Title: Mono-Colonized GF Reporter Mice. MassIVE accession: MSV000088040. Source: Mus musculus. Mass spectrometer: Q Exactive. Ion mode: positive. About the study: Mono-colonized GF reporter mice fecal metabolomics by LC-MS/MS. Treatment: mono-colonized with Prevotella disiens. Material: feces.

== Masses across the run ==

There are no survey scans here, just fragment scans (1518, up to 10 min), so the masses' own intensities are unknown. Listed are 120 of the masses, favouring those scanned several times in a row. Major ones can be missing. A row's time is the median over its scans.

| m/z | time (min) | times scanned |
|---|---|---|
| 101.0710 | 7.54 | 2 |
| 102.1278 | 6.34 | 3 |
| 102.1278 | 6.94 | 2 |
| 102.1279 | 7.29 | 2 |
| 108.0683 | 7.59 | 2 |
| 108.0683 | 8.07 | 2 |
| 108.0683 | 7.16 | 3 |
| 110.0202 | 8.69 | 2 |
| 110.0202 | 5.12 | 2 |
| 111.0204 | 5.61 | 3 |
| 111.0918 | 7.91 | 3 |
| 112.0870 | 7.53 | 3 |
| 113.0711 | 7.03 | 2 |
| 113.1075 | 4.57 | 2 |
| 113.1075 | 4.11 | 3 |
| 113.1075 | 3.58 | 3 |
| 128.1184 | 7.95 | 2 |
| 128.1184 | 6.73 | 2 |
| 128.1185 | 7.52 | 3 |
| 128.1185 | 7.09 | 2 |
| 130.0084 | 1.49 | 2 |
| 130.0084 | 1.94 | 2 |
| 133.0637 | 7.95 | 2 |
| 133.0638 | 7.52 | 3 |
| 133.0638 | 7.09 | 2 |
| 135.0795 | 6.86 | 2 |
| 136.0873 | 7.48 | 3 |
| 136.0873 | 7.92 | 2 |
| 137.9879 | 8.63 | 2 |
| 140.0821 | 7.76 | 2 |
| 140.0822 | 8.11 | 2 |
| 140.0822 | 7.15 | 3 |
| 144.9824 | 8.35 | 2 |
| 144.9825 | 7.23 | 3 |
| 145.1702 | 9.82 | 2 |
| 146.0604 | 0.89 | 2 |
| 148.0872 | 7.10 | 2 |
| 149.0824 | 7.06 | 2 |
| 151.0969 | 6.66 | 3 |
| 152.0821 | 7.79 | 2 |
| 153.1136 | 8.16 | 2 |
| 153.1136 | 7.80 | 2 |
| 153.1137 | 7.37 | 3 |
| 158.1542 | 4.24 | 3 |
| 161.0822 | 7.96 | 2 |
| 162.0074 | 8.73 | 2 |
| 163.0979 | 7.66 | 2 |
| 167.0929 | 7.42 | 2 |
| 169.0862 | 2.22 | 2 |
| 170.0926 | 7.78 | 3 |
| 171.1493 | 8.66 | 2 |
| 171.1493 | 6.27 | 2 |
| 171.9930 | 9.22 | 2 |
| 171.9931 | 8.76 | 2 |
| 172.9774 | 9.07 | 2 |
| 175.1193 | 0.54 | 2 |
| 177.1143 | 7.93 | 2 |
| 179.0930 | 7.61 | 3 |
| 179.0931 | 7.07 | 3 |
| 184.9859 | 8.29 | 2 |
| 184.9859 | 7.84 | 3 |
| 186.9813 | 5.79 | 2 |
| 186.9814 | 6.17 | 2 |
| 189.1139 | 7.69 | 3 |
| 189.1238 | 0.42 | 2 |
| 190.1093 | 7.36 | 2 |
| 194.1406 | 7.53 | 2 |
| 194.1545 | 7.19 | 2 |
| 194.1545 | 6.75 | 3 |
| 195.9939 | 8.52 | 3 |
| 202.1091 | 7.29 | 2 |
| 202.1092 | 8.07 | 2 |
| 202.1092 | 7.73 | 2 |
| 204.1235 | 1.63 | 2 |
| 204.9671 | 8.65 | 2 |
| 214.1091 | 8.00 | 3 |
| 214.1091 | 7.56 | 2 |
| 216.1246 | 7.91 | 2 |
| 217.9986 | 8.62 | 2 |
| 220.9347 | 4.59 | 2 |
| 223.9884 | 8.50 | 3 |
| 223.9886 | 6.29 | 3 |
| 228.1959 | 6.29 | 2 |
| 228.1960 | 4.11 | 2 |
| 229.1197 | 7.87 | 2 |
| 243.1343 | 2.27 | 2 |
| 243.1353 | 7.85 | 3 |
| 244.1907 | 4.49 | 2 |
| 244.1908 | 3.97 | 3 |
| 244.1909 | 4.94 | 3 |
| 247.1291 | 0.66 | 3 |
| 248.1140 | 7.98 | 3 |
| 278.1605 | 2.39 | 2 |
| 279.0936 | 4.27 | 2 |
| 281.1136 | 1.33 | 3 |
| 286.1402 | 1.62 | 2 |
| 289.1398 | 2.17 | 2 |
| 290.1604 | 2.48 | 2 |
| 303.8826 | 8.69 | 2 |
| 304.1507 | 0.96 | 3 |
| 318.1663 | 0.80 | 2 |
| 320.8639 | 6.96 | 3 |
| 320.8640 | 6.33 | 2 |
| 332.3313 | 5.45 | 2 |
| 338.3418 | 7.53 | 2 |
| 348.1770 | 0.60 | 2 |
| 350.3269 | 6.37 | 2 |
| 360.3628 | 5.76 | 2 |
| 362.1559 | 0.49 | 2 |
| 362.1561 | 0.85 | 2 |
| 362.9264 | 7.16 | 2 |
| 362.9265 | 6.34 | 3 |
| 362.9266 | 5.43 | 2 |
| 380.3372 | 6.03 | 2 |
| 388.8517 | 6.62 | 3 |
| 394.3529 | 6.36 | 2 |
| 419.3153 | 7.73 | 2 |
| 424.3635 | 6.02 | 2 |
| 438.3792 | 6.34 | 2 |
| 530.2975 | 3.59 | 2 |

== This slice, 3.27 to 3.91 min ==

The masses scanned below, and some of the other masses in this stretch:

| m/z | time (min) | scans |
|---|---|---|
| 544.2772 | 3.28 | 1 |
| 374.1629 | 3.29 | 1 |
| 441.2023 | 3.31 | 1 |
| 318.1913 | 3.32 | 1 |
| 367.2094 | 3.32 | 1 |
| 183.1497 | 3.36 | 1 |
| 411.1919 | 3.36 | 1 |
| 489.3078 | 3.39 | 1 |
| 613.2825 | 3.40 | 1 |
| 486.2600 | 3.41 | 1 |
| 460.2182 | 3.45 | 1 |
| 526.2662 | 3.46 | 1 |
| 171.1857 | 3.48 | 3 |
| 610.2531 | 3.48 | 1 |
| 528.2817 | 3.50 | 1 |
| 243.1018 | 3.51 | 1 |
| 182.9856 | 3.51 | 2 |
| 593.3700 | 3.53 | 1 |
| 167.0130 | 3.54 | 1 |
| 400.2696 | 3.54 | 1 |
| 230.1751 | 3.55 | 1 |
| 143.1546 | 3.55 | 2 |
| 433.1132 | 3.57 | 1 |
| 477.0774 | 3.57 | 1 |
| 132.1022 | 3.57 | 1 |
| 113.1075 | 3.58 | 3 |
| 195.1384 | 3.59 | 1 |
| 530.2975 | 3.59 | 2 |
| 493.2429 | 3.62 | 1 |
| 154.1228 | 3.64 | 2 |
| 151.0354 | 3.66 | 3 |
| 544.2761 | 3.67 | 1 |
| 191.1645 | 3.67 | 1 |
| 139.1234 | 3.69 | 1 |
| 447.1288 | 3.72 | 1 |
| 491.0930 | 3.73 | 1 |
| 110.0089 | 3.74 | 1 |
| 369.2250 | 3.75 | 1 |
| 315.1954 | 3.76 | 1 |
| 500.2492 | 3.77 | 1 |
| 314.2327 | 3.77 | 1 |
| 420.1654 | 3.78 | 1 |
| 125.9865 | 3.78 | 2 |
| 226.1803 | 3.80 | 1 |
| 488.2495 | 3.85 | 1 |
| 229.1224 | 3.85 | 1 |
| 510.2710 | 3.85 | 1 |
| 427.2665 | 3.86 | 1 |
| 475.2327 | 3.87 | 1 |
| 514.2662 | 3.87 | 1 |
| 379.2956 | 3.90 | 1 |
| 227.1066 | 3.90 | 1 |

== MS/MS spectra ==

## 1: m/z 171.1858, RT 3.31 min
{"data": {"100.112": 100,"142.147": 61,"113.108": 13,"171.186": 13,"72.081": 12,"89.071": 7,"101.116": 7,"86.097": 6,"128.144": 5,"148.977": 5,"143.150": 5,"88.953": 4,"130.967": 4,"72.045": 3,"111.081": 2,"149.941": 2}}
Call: Ion C10H23N2+, likely [M+H]+ of C10H22N2; structure open. (p = 0.89).
Chance of each structure for C10H22N2 [M+H]+: N,N,N',N'-tetraethylethene-1,2-diamine, CCN(C=CN(CC)CC)CC (17%); something else (83%)
Annotated peaks: 72.081 C4H10N+ loss of C6H13N; 86.097 C5H12N+ loss of C5H11N; 100.112 C6H14N+ loss of C4H9N; 113.108 C6H13N2+ loss of C4H10; 128.144 C8H18N+ loss of C2H5N; 171.186 precursor

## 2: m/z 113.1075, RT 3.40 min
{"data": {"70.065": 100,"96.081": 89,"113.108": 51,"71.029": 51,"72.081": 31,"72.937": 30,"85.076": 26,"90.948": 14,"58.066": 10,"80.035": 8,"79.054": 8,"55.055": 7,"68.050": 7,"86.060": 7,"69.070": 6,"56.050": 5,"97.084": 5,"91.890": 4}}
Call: Composition C6H13N2+; not identified further. (p = 1.00).
Annotated peaks: 55.055 C4H7+ loss of C2H6N2; 56.050 C3H6N+ loss of C3H7N; 58.066 C3H8N+ loss of C3H5N; 68.050 C4H6N+ loss of C2H7N; 69.070 C5H9+ loss of CH4N2; 70.065 C4H8N+ loss of C2H5N; 72.081 C4H10N+ loss of C2H3N; 85.076 C4H9N2+ loss of C2H4; 96.081 C6H10N+ loss of NH3; 113.108 precursor

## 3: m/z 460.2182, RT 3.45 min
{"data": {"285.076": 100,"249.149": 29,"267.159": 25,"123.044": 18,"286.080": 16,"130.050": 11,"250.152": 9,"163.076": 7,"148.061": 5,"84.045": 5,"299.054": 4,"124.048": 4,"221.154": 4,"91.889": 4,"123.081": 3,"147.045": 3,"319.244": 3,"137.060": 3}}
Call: Ion C21H34NO10+, likely [M+NH4]+ of C21H30O10; structure open. Some main peaks are unassigned, so the spectrum may be mixed.

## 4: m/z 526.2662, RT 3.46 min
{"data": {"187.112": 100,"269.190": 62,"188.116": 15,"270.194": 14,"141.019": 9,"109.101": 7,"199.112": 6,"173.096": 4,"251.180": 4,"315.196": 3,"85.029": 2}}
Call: Fragments with one fitting formula: 141.019 C6H5O4+, 109.101 C8H13+. No formula scored well. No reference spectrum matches.

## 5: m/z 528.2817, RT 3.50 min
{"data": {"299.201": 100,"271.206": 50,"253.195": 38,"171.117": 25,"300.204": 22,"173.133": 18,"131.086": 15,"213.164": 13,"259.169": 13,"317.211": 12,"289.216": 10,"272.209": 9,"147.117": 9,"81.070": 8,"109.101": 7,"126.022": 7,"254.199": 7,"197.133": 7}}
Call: Ion C26H42NO10+, likely [M+NH4]+ of C26H38O10; structure open. (p = 0.73).
Annotated peaks: 81.070 C6H9+; 109.101 C8H13+; 131.086 C10H11+; 147.117 C11H15+; 171.117 C13H15+; 173.133 C13H17+; 197.133 C15H17+; 213.164 C16H21+; 253.195 C19H25+; 259.169 C17H23O2+; 271.206 C19H27O+; 289.216 C19H29O2+; 299.201 C20H27O2+; 317.211 C20H29O3+

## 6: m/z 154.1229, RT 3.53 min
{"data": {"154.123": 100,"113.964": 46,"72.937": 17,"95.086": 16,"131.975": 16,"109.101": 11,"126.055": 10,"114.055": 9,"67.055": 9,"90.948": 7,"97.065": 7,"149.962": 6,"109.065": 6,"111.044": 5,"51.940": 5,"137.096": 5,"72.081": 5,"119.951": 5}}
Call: Ion formula probably C9H16NO+.

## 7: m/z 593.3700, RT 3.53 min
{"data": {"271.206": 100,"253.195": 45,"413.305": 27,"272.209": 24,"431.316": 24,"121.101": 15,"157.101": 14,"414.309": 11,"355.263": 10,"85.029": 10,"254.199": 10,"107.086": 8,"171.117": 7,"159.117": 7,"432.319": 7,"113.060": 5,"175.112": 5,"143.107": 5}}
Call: Ion C33H53O9+, likely [M+H]+ of C33H52O9; structure open. (p = 0.91).
Annotated peaks: 85.029 C4H5O2+; 107.086 C8H11+; 113.060 C6H9O2+; 121.101 C9H13+; 143.107 C8H15O2+; 157.101 C12H13+; 159.117 C12H15+; 171.117 C13H15+; 175.112 C12H15O+; 253.195 C19H25+; 271.206 C19H27O+; 355.263 C24H35O2+; 413.305 C27H41O3+; 431.316 C27H43O4+

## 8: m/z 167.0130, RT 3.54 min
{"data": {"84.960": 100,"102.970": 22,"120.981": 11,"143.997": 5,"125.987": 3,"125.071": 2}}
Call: Reads as inorganic or metal-containing ion. (p = 0.80)

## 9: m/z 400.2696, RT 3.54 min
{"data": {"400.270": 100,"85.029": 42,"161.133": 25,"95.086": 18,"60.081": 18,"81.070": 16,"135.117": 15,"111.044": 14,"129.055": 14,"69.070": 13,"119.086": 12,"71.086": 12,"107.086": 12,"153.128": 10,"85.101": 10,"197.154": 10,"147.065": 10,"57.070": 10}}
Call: Level 3: CAR 14:2;O2 | C21H37NO6 | [M+H]+.
Annotated peaks: 57.070 C4H9+; 60.081 C3H10N+; 69.070 C5H9+; 71.086 C5H11+; 81.070 C6H9+; 85.029 C4H5O2+; 85.101 C6H13+; 95.086 C7H11+; 107.086 C8H11+; 111.044 C6H7O2+; 119.086 C9H11+; 129.055 C6H9O3+; 135.117 C10H15+; 147.065 C6H11O4+; 153.128 C10H17O+; 161.133 C12H17+; 197.154 C12H21O2+; 400.270 precursor

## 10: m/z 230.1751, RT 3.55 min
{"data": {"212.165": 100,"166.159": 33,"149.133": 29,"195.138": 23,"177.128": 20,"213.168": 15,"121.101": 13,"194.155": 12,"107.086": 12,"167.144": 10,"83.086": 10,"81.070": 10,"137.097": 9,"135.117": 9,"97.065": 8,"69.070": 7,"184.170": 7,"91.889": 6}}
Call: Ion C12H24NO3+, likely [M+H]+ of C12H23NO3; structure open. (p = 0.95). Likely class: Fatty Acyls.
Chance of each structure for C12H23NO3 [M+H]+: 12-amino-12-oxododecanoic acid, NC(=O)CCCCCCCCCCC(=O)O (in silico) (21%); something else (79%)
Annotated peaks: 69.070 C5H9+; 81.070 C6H9+; 83.086 C6H11+; 97.065 C6H9O+; 107.086 C8H11+; 121.101 C9H13+; 135.117 C10H15+; 137.097 C9H13O+; 149.133 C11H17+; 166.159 C11H20N+ loss of CH2O2 + H2O; 167.144 C11H19O+ loss of CH5NO2; 177.128 C12H17O+ loss of 2 H2O + NH3; 184.170 C11H22NO+ loss of CH2O2; 194.155 C12H20NO+ loss of 2 H2O; 195.138 C12H19O2+ loss of H2O + NH3; 212.165 C12H22NO2+ loss of H2O

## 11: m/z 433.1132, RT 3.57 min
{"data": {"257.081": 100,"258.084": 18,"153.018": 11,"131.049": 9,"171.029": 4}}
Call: Composition C21H21O10+; not identified further. (p = 1.00). Likely class: Flavonoids.
Annotated peaks: 131.049 C9H7O+; 153.018 C7H5O4+; 171.029 C7H7O5+; 257.081 C15H13O4+

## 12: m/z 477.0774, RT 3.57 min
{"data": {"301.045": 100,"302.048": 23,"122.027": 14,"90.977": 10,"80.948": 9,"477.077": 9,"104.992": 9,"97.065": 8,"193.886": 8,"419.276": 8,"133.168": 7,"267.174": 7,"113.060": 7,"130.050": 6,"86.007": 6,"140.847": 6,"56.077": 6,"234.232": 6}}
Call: Mass differences fit C6H8O6 to 301.045. Fragments with one fitting formula: 130.050 C5H8NO3+, 113.060 C6H9O2+, 97.065 C6H9O+. No formula scored well. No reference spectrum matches.

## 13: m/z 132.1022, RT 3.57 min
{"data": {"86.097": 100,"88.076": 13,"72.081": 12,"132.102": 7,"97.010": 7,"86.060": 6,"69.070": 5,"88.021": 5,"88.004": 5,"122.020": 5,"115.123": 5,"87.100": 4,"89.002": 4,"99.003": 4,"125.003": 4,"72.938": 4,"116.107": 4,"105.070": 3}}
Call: Tentatively Leucine, CC(C)CC(N)C(=O)O or a related isomer (C6H13NO2, [M+H]+). (p = 0.68). Likely class: Carboxylic acids and derivatives.
Annotated peaks: 69.070 C5H9+ loss of CH5NO2; 72.081 C4H10N+ loss of C2H4O2; 86.060 C4H8NO+ loss of C2H6O; 86.097 C5H12N+ loss of CH2O2; 88.076 C4H10NO+ loss of C2H4O; 132.102 precursor

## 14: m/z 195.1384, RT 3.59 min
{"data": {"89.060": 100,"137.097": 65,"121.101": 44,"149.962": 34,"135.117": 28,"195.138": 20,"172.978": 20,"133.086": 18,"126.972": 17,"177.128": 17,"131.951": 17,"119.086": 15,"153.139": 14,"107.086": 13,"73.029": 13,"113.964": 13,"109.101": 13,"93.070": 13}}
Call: Composition C12H19O2+; not identified further. (p = 1.00).
Annotated peaks: 73.029 C3H5O2+; 93.070 C7H9+; 107.086 C8H11+ loss of C4H8O2; 109.101 C8H13+ loss of C4H6O2; 119.086 C9H11+ loss of C3H8O2; 121.101 C9H13+ loss of C3H6O2; 135.117 C10H15+ loss of C2H4O2; 137.097 C9H13O+ loss of C3H6O; 177.128 C12H17O+ loss of H2O; 195.138 precursor

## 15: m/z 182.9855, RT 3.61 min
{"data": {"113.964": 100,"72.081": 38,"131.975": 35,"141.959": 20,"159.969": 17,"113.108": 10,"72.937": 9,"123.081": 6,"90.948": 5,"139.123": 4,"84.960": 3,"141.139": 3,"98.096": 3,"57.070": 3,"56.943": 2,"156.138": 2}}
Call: Likely iron adduct ion: FeC5H7N2O2+. (p = 0.82)

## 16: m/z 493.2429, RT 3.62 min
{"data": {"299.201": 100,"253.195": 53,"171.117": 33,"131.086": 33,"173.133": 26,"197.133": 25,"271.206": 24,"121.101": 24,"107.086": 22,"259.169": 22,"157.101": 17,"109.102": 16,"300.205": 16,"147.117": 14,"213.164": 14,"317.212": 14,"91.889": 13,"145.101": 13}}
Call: Ion formula probably C26H37O9+. (p = 0.70).
Annotated peaks: 107.086 C8H11+; 109.102 C8H13+; 121.101 C9H13+; 131.086 C10H11+; 145.101 C11H13+; 147.117 C11H15+; 157.101 C12H13+; 171.117 C13H15+; 173.133 C13H17+; 197.133 C15H17+; 213.164 C16H21+; 253.195 C19H25+; 259.169 C17H23O2+; 271.206 C19H27O+; 299.201 C20H27O2+; 317.212 C20H29O3+

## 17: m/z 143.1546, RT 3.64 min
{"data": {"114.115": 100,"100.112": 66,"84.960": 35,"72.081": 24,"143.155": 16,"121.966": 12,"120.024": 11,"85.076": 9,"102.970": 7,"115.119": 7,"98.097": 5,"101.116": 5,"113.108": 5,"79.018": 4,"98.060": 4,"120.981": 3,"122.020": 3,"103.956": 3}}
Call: Ion C8H19N2+, likely [M+H]+ of C8H18N2; structure open. (p = 0.74).
Annotated peaks: 72.081 C4H10N+ loss of C4H9N; 85.076 C4H9N2+ loss of C4H10; 98.097 C6H12N+ loss of C2H7N; 100.112 C6H14N+ loss of C2H5N; 113.108 C6H13N2+ loss of C2H6; 143.155 precursor

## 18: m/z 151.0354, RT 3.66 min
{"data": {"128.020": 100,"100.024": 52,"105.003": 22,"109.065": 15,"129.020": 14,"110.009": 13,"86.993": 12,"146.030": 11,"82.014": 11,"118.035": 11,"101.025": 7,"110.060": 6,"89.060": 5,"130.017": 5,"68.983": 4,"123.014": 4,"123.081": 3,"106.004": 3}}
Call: Likely magnesium adduct ion: MgC5H7N2O2+. (p = 0.79)

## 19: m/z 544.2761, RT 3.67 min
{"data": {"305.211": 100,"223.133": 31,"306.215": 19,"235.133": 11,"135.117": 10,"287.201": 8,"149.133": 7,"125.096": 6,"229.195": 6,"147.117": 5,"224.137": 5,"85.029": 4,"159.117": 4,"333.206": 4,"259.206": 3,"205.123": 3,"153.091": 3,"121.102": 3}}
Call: Ion formula probably C26H42NO11+. (p = 0.69).
Annotated peaks: 85.029 C4H5O2+; 125.096 C8H13O+; 135.117 C10H15+; 147.117 C11H15+; 149.133 C11H17+; 223.133 C13H19O3+; 229.195 C17H25+; 235.133 C14H19O3+; 287.201 C19H27O2+; 305.211 C19H29O3+

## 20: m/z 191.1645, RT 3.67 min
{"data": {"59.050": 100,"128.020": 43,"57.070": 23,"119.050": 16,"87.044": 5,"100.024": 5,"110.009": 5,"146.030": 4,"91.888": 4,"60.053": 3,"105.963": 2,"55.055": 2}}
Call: Ion C10H23O3+, likely [M+H]+ of C10H22O3; structure open. (p = 0.91). Likely class: Organooxygen compounds.
Chance of each structure for C10H22O3 [M+H]+: 1-(1-butoxypropan-2-yloxy)propan-2-ol, CCCCOCC(C)OCC(C)O (27%); 2-(2-butoxypropoxy)propan-1-ol, CCCCOC(C)COC(C)CO (5%); 3-(3-butoxypropoxy)propan-1-ol, CCCCOCCCOCCCO (in silico) (3%); 1-(2-butoxypropoxy)propan-2-ol, CCCCOC(C)COCC(C)O (3%); something else (62%)
Annotated peaks: 57.070 C4H9+; 59.050 C3H7O+; 87.044 C4H7O2+

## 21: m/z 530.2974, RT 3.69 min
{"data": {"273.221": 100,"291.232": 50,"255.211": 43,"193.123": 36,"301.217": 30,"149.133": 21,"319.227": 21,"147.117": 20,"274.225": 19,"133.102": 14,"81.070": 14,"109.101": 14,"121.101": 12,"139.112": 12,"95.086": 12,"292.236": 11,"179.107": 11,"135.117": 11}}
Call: Tentative formulas, best first: C26H44NO10+, score 0.75. Assuming C26H44NO10+: peaks explained: 319.227 C20H31O3+, 301.217 C20H29O2+, 291.232 C19H31O2+, 273.221 C19H29O+, 255.211 C19H27+, 193.123 C12H17O2+, 179.107 C11H15O2+, 149.133 C11H17+, 147.117 C11H15+, 139.112 C9H15O+, 135.117 C10H15+, 133.102 C10H13+, 121.101 C9H13+, 109.101 C8H13+, 95.086 C7H11+, 81.070 C6H9+. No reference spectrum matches.

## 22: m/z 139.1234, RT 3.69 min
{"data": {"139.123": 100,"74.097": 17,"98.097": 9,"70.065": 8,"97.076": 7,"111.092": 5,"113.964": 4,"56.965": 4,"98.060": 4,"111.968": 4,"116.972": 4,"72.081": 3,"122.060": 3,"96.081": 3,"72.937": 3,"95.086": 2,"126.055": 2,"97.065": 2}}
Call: Ion formula probably C8H15N2+. A better scan would help confirm this. (p = 0.87).
Annotated peaks: 70.065 C4H8N+ loss of C4H7N; 72.081 C4H10N+ loss of C4H5N; 74.097 C4H12N+ loss of C4H3N; 95.086 C7H11+ loss of CH4N2; 96.081 C6H10N+ loss of C2H5N; 97.076 C5H9N2+ loss of C3H6; 98.097 C6H12N+ loss of C2H3N; 111.092 C6H11N2+ loss of C2H4; 139.123 precursor

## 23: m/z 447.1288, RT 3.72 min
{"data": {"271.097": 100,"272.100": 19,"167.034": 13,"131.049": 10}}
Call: Ion C22H23O10+, likely [M+H]+ of C22H22O10; structure open. (p = 0.99).
Annotated peaks: 131.049 C9H7O+; 167.034 C8H7O4+; 271.097 C16H15O4+

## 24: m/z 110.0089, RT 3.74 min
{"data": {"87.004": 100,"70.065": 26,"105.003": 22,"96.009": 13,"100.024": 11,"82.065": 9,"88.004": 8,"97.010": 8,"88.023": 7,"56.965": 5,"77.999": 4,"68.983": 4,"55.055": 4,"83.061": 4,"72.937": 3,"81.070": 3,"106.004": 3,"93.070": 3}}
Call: Likely magnesium adduct ion: MgC3H4NO2+. (p = 0.94)

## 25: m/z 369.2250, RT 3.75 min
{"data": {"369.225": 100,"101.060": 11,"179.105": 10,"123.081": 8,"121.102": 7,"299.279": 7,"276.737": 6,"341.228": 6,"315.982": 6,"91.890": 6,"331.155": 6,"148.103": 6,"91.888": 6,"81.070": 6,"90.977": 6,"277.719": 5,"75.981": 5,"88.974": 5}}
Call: Ion formula probably C18H34NaO6+. A better scan would help confirm this.

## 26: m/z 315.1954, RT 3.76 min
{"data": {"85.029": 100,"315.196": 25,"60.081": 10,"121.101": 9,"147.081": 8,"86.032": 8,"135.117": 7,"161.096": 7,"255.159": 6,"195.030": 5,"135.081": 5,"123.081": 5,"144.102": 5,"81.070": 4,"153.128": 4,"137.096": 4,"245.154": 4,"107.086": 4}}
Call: Ion C20H27O3+, likely [M+H]+ of C20H26O3; structure open. (p = 0.85).
Chance of each structure for C20H26O3 [M+H]+: 4-Oxoretinoic acid, CC(C=CC1=C(C)C(=O)CCC1(C)C)=CC=CC(C)=CC(=O)O (46%); something else (54%)
Annotated peaks: 81.070 C6H9+; 85.029 C4H5O2+; 121.101 C9H13+; 123.081 C8H11O+; 135.081 C9H11O+; 135.117 C10H15+; 137.096 C9H13O+; 147.081 C10H11O+; 153.128 C10H17O+; 161.096 C11H13O+; 315.196 precursor

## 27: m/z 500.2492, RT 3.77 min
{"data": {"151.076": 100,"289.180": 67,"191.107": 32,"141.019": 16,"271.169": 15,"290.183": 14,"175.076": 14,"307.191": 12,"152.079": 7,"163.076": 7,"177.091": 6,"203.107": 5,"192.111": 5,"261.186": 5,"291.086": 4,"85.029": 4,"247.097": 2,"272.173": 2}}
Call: Ion C24H38NO10+, likely [M+NH4]+ of C24H34O10; structure open. (p = 0.98).
Annotated peaks: 141.019 C6H5O4+; 151.076 C9H11O2+; 163.076 C10H11O2+; 175.076 C11H11O2+; 177.091 C11H13O2+; 191.107 C12H15O2+; 203.107 C13H15O2+; 261.186 C17H25O2+; 271.169 C18H23O2+; 289.180 C18H25O3+; 307.191 C18H27O4+

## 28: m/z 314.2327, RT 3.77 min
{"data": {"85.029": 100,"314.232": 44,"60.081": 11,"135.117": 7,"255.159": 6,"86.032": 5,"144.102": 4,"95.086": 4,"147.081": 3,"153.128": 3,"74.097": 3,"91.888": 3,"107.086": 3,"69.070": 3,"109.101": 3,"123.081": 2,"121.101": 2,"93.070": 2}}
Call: Fragments are those of a acylcarnitine. Mass fits CAR 10:1, C17H31NO4, as [M+H]+.
Annotated peaks: 60.081 C3H10N+; 85.029 C4H5O2+; 135.117 C10H15+; 144.102 C7H14NO2+; 255.159 C14H23O4+ loss of C3H9N; 314.232 precursor

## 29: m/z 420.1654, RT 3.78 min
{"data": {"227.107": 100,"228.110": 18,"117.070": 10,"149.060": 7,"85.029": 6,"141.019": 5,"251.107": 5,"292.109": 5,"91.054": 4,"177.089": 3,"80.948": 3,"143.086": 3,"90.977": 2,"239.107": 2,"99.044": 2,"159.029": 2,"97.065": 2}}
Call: Ion C21H26NO8+, likely [M+NH4]+ of C21H22O8; structure open. (p = 0.93).
Annotated peaks: 85.029 C4H5O2+; 117.070 C9H9+; 141.019 C6H5O4+; 149.060 C9H9O2+; 227.107 C15H15O2+; 251.107 C17H15O2+

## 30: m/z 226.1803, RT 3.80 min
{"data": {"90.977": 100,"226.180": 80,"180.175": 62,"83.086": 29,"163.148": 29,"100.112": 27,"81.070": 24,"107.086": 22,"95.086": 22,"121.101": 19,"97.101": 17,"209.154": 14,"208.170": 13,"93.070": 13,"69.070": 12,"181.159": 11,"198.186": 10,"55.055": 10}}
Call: Ion formula probably C13H24NO2+. (p = 0.88).
Annotated peaks: 55.055 C4H7+; 69.070 C5H9+; 81.070 C6H9+; 83.086 C6H11+; 93.070 C7H9+; 95.086 C7H11+; 97.101 C7H13+; 100.112 C6H14N+; 107.086 C8H11+; 121.101 C9H13+; 163.148 C12H19+ loss of CH5NO2; 180.175 C12H22N+ loss of CH2O2; 181.159 C12H21O+ loss of CH3NO; 198.186 C12H24NO+ loss of CO; 208.170 C13H22NO+ loss of H2O; 209.154 C13H21O2+ loss of NH3; 226.180 precursor

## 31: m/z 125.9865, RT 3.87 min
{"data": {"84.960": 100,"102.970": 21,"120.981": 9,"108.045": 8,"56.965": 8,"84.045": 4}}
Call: Likely calcium adduct ion: CaC3H4NO2+. (p = 0.65)

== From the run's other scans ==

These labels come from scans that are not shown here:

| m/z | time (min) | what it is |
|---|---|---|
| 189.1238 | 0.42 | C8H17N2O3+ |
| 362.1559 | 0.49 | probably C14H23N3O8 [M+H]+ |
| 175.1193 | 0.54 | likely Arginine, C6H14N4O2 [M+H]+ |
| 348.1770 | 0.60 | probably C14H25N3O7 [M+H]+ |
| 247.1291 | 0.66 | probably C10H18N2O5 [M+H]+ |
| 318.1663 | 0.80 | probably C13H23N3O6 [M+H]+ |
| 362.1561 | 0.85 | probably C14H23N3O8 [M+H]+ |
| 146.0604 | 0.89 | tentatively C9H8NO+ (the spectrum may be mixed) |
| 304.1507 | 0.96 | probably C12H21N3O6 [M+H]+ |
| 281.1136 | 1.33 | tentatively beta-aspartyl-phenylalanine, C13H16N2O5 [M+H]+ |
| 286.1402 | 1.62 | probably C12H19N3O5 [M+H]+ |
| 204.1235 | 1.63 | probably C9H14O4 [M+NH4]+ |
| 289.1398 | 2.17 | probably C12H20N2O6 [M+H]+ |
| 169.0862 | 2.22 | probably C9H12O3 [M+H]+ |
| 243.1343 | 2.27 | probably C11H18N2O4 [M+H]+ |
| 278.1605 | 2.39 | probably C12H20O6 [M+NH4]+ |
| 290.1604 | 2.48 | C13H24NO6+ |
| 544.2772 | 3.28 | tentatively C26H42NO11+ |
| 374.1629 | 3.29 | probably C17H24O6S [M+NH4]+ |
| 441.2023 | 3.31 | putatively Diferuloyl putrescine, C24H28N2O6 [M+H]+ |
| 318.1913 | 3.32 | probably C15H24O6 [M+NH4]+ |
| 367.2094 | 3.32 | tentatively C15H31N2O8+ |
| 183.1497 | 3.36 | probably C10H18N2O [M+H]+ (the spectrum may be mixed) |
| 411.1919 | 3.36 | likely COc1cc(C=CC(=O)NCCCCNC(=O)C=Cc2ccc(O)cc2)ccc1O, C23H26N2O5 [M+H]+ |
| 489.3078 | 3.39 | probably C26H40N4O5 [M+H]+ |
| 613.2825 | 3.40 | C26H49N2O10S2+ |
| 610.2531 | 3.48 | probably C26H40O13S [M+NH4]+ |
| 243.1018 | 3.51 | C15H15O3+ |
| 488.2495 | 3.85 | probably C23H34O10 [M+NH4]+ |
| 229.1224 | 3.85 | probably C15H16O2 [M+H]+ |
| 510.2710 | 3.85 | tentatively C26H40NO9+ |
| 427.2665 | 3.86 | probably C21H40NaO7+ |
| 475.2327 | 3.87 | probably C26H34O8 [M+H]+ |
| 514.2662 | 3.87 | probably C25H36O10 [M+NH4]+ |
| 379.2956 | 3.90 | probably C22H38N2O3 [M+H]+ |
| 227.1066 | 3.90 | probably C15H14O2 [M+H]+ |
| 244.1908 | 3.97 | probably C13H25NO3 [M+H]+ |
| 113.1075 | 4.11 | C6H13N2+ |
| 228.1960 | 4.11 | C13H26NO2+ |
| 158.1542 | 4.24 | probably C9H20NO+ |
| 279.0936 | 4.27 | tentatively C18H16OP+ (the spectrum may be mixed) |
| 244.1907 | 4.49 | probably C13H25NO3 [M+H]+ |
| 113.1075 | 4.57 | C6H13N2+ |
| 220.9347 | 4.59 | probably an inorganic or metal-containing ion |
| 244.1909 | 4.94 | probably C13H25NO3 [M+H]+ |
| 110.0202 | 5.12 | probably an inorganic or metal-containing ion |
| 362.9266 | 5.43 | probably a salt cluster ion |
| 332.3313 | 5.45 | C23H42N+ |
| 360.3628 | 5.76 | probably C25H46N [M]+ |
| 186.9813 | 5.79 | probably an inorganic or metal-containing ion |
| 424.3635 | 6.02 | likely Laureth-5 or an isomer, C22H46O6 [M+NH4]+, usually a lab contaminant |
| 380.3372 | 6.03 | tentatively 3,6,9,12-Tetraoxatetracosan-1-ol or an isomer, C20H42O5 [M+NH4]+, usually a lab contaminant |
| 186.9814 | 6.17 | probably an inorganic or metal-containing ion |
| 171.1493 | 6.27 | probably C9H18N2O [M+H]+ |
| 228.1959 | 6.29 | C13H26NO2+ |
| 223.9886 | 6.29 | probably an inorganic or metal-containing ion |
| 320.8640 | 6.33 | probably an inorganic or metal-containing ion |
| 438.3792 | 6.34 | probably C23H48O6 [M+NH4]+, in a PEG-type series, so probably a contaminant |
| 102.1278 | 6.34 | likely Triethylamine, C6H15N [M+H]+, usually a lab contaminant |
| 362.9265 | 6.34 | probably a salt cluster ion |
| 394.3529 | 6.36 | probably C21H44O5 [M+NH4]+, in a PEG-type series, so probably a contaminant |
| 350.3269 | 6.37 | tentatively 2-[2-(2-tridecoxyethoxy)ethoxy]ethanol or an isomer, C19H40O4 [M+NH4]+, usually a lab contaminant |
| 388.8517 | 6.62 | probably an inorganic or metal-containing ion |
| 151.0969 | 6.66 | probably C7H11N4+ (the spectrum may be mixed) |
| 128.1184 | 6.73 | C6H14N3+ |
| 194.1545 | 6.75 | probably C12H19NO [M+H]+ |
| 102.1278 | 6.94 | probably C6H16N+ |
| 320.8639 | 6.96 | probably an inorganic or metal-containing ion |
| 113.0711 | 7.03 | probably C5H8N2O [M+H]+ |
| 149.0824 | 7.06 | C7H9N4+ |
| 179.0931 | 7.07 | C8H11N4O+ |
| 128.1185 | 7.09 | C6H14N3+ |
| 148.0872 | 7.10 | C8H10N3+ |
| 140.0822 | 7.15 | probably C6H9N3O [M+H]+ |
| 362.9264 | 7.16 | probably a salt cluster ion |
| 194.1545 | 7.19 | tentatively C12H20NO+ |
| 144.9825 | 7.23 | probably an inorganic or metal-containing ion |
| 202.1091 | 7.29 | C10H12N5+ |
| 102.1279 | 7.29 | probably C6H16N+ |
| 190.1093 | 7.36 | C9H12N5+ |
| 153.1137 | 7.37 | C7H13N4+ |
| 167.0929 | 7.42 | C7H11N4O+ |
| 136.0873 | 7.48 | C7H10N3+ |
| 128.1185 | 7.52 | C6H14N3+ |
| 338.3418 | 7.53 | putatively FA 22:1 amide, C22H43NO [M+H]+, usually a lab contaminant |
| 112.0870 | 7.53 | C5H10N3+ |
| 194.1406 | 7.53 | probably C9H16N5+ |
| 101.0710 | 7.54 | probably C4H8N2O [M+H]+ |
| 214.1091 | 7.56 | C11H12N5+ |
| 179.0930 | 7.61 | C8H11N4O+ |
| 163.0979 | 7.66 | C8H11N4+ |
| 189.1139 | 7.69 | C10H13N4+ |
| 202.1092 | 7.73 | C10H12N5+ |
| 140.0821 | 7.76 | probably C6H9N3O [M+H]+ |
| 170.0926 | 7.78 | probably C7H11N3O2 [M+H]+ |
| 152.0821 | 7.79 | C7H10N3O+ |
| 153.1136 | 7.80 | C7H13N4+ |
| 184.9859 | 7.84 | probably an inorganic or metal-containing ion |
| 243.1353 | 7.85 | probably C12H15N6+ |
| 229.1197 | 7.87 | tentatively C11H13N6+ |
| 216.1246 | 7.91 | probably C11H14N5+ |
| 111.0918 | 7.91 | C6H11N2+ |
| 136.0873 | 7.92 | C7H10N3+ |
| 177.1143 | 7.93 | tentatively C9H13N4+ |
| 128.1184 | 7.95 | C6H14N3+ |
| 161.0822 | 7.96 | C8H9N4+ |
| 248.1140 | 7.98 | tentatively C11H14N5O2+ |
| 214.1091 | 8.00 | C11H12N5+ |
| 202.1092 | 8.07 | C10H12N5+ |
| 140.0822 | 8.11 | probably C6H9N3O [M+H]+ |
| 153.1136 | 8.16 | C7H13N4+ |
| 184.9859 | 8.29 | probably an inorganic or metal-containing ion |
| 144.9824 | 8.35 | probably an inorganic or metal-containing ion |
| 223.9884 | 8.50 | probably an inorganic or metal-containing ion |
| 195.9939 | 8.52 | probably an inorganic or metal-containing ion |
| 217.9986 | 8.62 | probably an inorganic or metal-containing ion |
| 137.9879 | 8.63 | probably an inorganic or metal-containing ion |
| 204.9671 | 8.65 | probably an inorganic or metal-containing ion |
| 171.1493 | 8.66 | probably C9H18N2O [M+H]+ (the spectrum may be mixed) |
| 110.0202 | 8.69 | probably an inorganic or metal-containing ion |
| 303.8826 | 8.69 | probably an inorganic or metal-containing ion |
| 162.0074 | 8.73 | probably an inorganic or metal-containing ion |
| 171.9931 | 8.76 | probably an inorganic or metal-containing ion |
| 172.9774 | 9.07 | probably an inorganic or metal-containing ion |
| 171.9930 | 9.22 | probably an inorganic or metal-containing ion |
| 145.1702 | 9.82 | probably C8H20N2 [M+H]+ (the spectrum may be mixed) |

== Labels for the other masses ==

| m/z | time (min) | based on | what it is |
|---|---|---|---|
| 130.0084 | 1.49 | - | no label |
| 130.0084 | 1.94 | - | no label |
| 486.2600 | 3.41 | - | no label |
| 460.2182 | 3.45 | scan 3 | probably C21H30O10 [M+NH4]+ (the spectrum may be mixed) |
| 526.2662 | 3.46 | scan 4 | no label |
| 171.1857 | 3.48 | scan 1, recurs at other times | probably C10H22N2 [M+H]+ (perhaps background, or a peak's tail) |
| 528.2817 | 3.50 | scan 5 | probably C26H38O10 [M+NH4]+ |
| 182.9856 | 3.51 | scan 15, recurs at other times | probably an iron adduct ion (perhaps background, or a peak's tail) |
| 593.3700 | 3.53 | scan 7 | probably C33H52O9 [M+H]+ |
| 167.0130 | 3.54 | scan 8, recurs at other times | probably an inorganic or metal-containing ion (perhaps background, or a peak's tail) |
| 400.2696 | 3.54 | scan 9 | CAR 14:2;O2, C21H37NO6 [M+H]+ |
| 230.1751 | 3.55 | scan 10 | probably C12H23NO3 [M+H]+ |
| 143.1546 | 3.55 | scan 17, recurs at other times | probably C8H18N2 [M+H]+ (perhaps background, or a peak's tail) |
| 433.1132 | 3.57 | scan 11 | C21H21O10+ |
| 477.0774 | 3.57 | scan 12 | no label |
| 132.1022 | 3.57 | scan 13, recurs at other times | tentatively Leucine or an isomer, C6H13NO2 [M+H]+ (perhaps background, or a peak's tail) |
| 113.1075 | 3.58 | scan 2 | C6H13N2+ |
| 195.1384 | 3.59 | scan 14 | C12H19O2+ |
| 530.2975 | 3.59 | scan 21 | no label |
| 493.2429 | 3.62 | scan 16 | tentatively C26H37O9+ |
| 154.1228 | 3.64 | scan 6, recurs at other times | tentatively C9H16NO+ (perhaps background, or a peak's tail) |
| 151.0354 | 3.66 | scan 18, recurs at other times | probably a magnesium adduct ion (perhaps background, or a peak's tail) |
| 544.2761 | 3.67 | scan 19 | tentatively C26H42NO11+ |
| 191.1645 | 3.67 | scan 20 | probably C10H22O3 [M+H]+ |
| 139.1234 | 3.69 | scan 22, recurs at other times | tentatively C8H15N2+ (perhaps background, or a peak's tail) |
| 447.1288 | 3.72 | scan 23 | probably C22H22O10 [M+H]+ |
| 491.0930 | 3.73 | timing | probably [M+2Na-H]+ of the molecule that gives 447.1288 (C22H22O10) |
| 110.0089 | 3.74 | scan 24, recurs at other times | probably a magnesium adduct ion (perhaps background, or a peak's tail) |
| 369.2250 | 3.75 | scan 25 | tentatively C18H34NaO6+ |
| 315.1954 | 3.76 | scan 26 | probably C20H26O3 [M+H]+ |
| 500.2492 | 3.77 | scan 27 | probably C24H34O10 [M+NH4]+ |
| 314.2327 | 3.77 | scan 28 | CAR 10:1, C17H31NO4 [M+H]+ |
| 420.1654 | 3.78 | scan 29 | probably C21H22O8 [M+NH4]+ |
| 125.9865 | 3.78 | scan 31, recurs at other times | probably a calcium adduct ion (perhaps background, or a peak's tail) |
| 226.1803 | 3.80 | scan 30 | tentatively C13H24NO2+ |
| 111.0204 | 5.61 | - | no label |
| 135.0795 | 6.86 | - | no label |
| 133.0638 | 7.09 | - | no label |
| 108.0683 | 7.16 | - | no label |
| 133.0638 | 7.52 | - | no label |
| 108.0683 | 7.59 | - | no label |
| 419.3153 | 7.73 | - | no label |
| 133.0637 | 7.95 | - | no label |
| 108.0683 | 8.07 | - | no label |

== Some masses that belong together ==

- At 3.72 min, 2 masses probably come from one molecule, C22H22O10: 447.1288 [M+H]+ and 491.0930 [M+2Na-H]+.